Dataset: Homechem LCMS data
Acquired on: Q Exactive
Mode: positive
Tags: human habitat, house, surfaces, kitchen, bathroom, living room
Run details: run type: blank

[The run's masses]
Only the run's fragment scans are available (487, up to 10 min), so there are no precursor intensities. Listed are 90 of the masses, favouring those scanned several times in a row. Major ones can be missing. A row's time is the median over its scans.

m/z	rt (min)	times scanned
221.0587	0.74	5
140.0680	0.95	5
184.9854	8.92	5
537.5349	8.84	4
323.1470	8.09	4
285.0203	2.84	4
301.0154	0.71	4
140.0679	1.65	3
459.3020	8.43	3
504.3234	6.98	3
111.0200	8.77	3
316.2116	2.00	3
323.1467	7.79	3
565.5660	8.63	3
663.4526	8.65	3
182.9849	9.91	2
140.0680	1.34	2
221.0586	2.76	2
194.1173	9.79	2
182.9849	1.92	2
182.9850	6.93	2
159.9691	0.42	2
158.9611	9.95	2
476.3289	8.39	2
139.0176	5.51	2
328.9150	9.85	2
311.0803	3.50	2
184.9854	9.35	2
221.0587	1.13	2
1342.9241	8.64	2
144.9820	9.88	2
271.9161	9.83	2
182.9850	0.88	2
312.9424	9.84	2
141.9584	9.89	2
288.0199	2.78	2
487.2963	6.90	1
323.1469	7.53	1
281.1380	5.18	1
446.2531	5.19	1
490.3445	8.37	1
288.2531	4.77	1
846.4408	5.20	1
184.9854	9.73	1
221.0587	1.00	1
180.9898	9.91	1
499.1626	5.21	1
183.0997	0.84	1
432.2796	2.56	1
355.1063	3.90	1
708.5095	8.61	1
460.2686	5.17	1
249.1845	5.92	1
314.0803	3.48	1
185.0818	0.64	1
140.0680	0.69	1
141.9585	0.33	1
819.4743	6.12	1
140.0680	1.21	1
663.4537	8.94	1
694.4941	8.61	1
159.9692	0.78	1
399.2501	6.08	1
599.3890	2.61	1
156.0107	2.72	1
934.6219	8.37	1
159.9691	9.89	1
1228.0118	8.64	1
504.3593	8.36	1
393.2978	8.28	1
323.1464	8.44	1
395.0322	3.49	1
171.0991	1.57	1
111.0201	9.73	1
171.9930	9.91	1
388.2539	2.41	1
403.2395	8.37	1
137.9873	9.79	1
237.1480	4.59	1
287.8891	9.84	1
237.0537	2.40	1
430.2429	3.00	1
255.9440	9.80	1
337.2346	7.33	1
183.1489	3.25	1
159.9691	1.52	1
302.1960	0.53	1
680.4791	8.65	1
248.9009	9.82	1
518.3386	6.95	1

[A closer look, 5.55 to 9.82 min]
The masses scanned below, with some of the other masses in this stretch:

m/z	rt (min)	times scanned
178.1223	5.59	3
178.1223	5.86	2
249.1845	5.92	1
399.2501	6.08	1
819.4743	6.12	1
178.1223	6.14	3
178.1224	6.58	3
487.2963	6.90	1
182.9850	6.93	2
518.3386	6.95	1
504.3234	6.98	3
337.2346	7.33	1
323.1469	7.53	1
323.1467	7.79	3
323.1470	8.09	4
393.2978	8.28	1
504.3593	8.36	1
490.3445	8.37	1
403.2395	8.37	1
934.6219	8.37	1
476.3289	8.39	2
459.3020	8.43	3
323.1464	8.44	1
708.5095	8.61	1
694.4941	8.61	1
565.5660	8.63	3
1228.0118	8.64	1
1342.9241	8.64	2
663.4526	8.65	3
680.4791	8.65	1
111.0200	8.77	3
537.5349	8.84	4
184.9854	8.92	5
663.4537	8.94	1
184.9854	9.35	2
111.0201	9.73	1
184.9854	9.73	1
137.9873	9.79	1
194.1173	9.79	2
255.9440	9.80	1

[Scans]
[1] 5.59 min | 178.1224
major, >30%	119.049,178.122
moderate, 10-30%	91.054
Ion formula C11H16NO+; adduct and structure open.
Peak assignments:
91.054 C7H7+ (C4H9NO lost)
119.049 C8H7O+ (C3H9N lost)
178.122 C11H16NO+ (precursor)

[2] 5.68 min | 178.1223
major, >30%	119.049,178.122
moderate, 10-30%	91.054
Ion formula C11H16NO+; adduct and structure open.
Peak assignments:
91.054 C7H7+ (C4H9NO lost)
119.049 C8H7O+ (C3H9N lost)
178.122 C11H16NO+ (precursor)

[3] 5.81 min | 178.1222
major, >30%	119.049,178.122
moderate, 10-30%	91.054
Ion formula C11H16NO+; adduct and structure open.
Peak assignments:
91.054 C7H7+ (C4H9NO lost)
119.049 C8H7O+ (C3H9N lost)
178.122 C11H16NO+ (precursor)

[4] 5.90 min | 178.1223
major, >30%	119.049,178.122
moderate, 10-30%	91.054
Ion formula C11H16NO+; adduct and structure open.
Peak assignments:
91.054 C7H7+ (C4H9NO lost)
119.049 C8H7O+ (C3H9N lost)
178.122 C11H16NO+ (precursor)

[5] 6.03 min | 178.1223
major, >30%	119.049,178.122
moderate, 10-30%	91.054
Ion formula C11H16NO+; adduct and structure open.
Peak assignments:
91.054 C7H7+ (C4H9NO lost)
119.049 C8H7O+ (C3H9N lost)
178.122 C11H16NO+ (precursor)

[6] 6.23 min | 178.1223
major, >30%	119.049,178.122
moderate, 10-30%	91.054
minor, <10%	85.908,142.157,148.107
Ion formula C11H16NO+; adduct and structure open.
Peak assignments:
91.054 C7H7+ (C4H9NO lost)
119.049 C8H7O+ (C3H9N lost)
178.122 C11H16NO+ (precursor)

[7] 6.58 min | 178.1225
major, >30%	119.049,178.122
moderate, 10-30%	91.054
Ion formula C11H16NO+; adduct and structure open.
Peak assignments:
91.054 C7H7+ (C4H9NO lost)
119.049 C8H7O+ (C3H9N lost)
178.122 C11H16NO+ (precursor)

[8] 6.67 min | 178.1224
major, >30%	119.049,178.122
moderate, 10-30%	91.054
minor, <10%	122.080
Ion formula C11H16NO+; adduct and structure open.
Peak assignments:
91.054 C7H7+ (C4H9NO lost)
119.049 C8H7O+ (C3H9N lost)
178.122 C11H16NO+ (precursor)

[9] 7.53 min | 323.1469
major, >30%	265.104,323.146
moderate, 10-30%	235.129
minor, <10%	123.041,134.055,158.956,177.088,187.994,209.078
C15H24NaO6+; most likely C15H24O6 as [M+Na]+. No structure assigned.
Peak assignments:
123.041 C5H8NaO2+
177.088 C9H14NaO2+
209.078 C9H14NaO4+
235.129 C12H20NaO3+ (C3H4O3 lost)
265.104 C12H18NaO5+ (C3H6O lost)
323.146 C15H24NaO6+ (precursor)

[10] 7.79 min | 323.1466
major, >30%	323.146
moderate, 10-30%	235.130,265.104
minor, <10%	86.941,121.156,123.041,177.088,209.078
C15H24NaO6+; most likely C15H24O6 as [M+Na]+. No structure assigned.
Peak assignments:
123.041 C5H8NaO2+
177.088 C9H14NaO2+
209.078 C9H14NaO4+
235.130 C12H20NaO3+ (C3H4O3 lost)
265.104 C12H18NaO5+ (C3H6O lost)
323.146 C15H24NaO6+ (precursor)

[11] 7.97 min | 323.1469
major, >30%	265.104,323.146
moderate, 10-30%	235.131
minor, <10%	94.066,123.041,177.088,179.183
C15H24NaO6+; most likely C15H24O6 as [M+Na]+. No structure assigned.
Peak assignments:
123.041 C5H8NaO2+
177.088 C9H14NaO2+
235.131 C12H20NaO3+ (C3H4O3 lost)
265.104 C12H18NaO5+ (C3H6O lost)
323.146 C15H24NaO6+ (precursor)

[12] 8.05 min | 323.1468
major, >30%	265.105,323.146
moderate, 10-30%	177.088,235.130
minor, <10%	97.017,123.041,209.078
C15H24NaO6+; most likely C15H24O6 as [M+Na]+. No structure assigned.
Peak assignments:
123.041 C5H8NaO2+
177.088 C9H14NaO2+
209.078 C9H14NaO4+
235.130 C12H20NaO3+ (C3H4O3 lost)
265.105 C12H18NaO5+ (C3H6O lost)
323.146 C15H24NaO6+ (precursor)

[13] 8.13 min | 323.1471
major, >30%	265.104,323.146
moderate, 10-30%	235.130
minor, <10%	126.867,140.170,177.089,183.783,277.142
C15H24NaO6+; most likely C15H24O6 as [M+Na]+. No structure assigned.
Peak assignments:
177.089 C9H14NaO2+
235.130 C12H20NaO3+ (C3H4O3 lost)
265.104 C12H18NaO5+ (C3H6O lost)
277.142 C14H22NaO4+ (CH2O2 lost)
323.146 C15H24NaO6+ (precursor)

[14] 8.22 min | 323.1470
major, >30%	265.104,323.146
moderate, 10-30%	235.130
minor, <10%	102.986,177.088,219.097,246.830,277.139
C15H24NaO6+; most likely C15H24O6 as [M+Na]+. No structure assigned.
Peak assignments:
177.088 C9H14NaO2+
235.130 C12H20NaO3+ (C3H4O3 lost)
265.104 C12H18NaO5+ (C3H6O lost)
277.139 C14H22NaO4+ (CH2O2 lost)
323.146 C15H24NaO6+ (precursor)

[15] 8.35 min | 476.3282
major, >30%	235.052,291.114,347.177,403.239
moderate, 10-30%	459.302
Tentatively bis(2,4-ditert-butylphenyl) hydrogen phosphite, CC(C)(C)c1ccc(OP(O)Oc2ccc(C(C)(C)C)cc2C(C)(C)C)c(C(C)(C)C)c1 (C28H43O3P, [M+NH4]+). Likely class: Benzene and substituted derivatives.
Structure candidates for C28H43O3P [M+NH4]+, most likely first:
bis(2,4-ditert-butylphenyl) hydrogen phosphite, CC(C)(C)c1ccc(OP(O)Oc2ccc(C(C)(C)C)cc2C(C)(C)C)c(C(C)(C)C)c1: 0.57
other: 0.43
Peak assignments:
235.052 C12H12O3P+
291.114 C16H20O3P+
347.177 C20H28O3P+
403.239 C24H36O3P+ (C4H11N lost)
459.302 C28H44O3P+ (NH3 lost)

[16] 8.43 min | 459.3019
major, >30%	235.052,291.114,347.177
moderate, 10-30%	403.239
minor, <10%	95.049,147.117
Comes out with scan 15, and together they fit one molecule, C28H43O3P, as [M+NH4]+ there and [M+H]+ here. That would make the ion C28H44O3P+.
Structure candidates for C28H43O3P [M+H]+, most likely first:
bis(2,4-ditert-butylphenyl) hydrogen phosphite, CC(C)(C)c1ccc(OP(O)Oc2ccc(C(C)(C)C)cc2C(C)(C)C)c(C(C)(C)C)c1: 0.49
bis(3,5-ditert-butylphenyl) hydrogen phosphite, CC(C)(C)c1cc(OP(O)Oc2cc(C(C)(C)C)cc(C(C)(C)C)c2)cc(C(C)(C)C)c1: 0.03
bis(3,4-ditert-butylphenyl) hydrogen phosphite, CC(C)(C)c1ccc(OP(O)Oc2ccc(C(C)(C)C)c(C(C)(C)C)c2)cc1C(C)(C)C: 0.03
other: 0.45
Peak assignments:
235.052 C12H12O3P+
291.114 C16H20O3P+
347.177 C20H28O3P+
403.239 C24H36O3P+ (C4H8 lost)

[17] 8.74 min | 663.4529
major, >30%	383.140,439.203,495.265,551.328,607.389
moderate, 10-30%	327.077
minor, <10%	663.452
Putatively Tris(2,4-di-tert-butylphenyl)phosphate (C42H63O4P, [M+H]+): C(C)(C)(C)c1ccc(OP(=O)(Oc2ccc(C(C)(C)C)cc2C(C)(C)C)Oc2ccc(C(C)(C)C)cc2C(C)(C)C)c(C(C)(C)C)c1. Compound class: Organic acids and derivatives / Organic phosphoric acids and derivatives.
Peak assignments:
383.140 C22H24O4P+
439.203 C26H32O4P+
495.265 C30H40O4P+
551.328 C34H48O4P+
607.389 C38H56O4P+ (C4H8 lost)
663.452 C42H64O4P+ (precursor)

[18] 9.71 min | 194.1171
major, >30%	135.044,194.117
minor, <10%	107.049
Ion formula C11H16NO2+; adduct and structure open.
Peak assignments:
107.049 C7H7O+ (C4H9NO lost)
135.044 C8H7O2+ (C3H9N lost)
194.117 C11H16NO2+ (precursor)

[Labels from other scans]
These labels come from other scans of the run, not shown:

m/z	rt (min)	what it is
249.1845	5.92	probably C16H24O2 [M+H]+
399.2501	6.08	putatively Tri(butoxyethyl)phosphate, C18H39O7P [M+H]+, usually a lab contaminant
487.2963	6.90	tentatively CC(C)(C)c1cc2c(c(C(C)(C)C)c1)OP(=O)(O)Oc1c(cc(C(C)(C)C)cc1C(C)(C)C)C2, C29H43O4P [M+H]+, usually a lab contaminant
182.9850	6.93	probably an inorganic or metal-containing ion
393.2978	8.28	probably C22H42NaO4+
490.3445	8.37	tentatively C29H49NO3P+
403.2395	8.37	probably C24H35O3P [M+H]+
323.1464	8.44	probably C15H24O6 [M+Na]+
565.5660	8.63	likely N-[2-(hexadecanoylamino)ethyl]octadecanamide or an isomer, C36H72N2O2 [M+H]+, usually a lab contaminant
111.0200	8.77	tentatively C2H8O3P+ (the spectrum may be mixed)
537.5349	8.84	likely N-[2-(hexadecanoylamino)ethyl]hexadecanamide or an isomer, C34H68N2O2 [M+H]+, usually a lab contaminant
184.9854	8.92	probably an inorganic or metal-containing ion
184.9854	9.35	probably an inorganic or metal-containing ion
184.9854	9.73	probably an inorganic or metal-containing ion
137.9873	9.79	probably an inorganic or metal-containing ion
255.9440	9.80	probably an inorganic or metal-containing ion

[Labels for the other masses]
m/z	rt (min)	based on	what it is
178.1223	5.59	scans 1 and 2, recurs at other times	C11H16NO+ (perhaps background, or a peak's tail)
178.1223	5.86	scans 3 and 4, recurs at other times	C11H16NO+ (perhaps background, or a peak's tail)
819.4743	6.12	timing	probably [2M+Na]+ of the molecule that gives 399.2501 (putatively Tri(butoxyethyl)phosphate), usually a lab contaminant
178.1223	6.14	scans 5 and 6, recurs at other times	C11H16NO+ (perhaps background, or a peak's tail)
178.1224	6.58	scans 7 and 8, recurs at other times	C11H16NO+ (perhaps background, or a peak's tail)
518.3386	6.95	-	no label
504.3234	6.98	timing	probably [M+NH4]+ of the molecule that gives 487.2963 (C29H43O4P), usually a lab contaminant
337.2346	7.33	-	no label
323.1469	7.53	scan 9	probably C15H24O6 [M+Na]+
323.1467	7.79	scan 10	probably C15H24O6 [M+Na]+
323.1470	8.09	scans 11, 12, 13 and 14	probably C15H24O6 [M+Na]+
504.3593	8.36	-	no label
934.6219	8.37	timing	probably [2M+NH4]+ of the molecule that gives 476.3289 (C28H43O3P), usually a lab contaminant
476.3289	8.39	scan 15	tentatively bis(2,4-ditert-butylphenyl) hydrogen phosphite, C28H43O3P [M+NH4]+, usually a lab contaminant
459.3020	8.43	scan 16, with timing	probably [M+H]+ of the molecule that gives 476.3289 (C28H43O3P), usually a lab contaminant
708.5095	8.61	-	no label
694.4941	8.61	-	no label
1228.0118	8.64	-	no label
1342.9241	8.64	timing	probably [2M+NH4]+ of the molecule that gives 663.4526 (putatively Tris(2,4-di-tert-butylphenyl)phosphate), usually a lab contaminant
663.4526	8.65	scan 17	putatively Tris(2,4-di-tert-butylphenyl)phosphate, C42H63O4P [M+H]+, usually a lab contaminant
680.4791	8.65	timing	probably [M+NH4]+ of the molecule that gives 663.4526 (putatively Tris(2,4-di-tert-butylphenyl)phosphate), usually a lab contaminant
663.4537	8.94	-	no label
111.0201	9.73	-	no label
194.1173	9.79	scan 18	C11H16NO2+

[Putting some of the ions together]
- At 6.08 min, 2 masses probably come from one molecule, putatively Tri(butoxyethyl)phosphate (C18H39O7P), usually a lab contaminant: 399.2501 [M+H]+ and 819.4743 [2M+Na]+.
- At 6.90 min, 2 masses probably come from one molecule, tentatively CC(C)(C)c1cc2c(c(C(C)(C)C)c1)OP(=O)(O)Oc1c(cc(C(C)(C)C)cc1C(C)(C)C)C2 (C29H43O4P), usually a lab contaminant: 487.2963 [M+H]+ and 504.3234 [M+NH4]+.
- At 8.39 min, 3 masses probably come from one molecule, tentatively bis(2,4-ditert-butylphenyl) hydrogen phosphite (C28H43O3P), usually a lab contaminant: 476.3289 [M+NH4]+, 459.3020 [M+H]+ and 934.6219 [2M+NH4]+.
- At 8.65 min, 3 masses probably come from one molecule, putatively Tris(2,4-di-tert-butylphenyl)phosphate (C42H63O4P), usually a lab contaminant: 663.4526 [M+H]+, 680.4791 [M+NH4]+ and 1342.9241 [2M+NH4]+.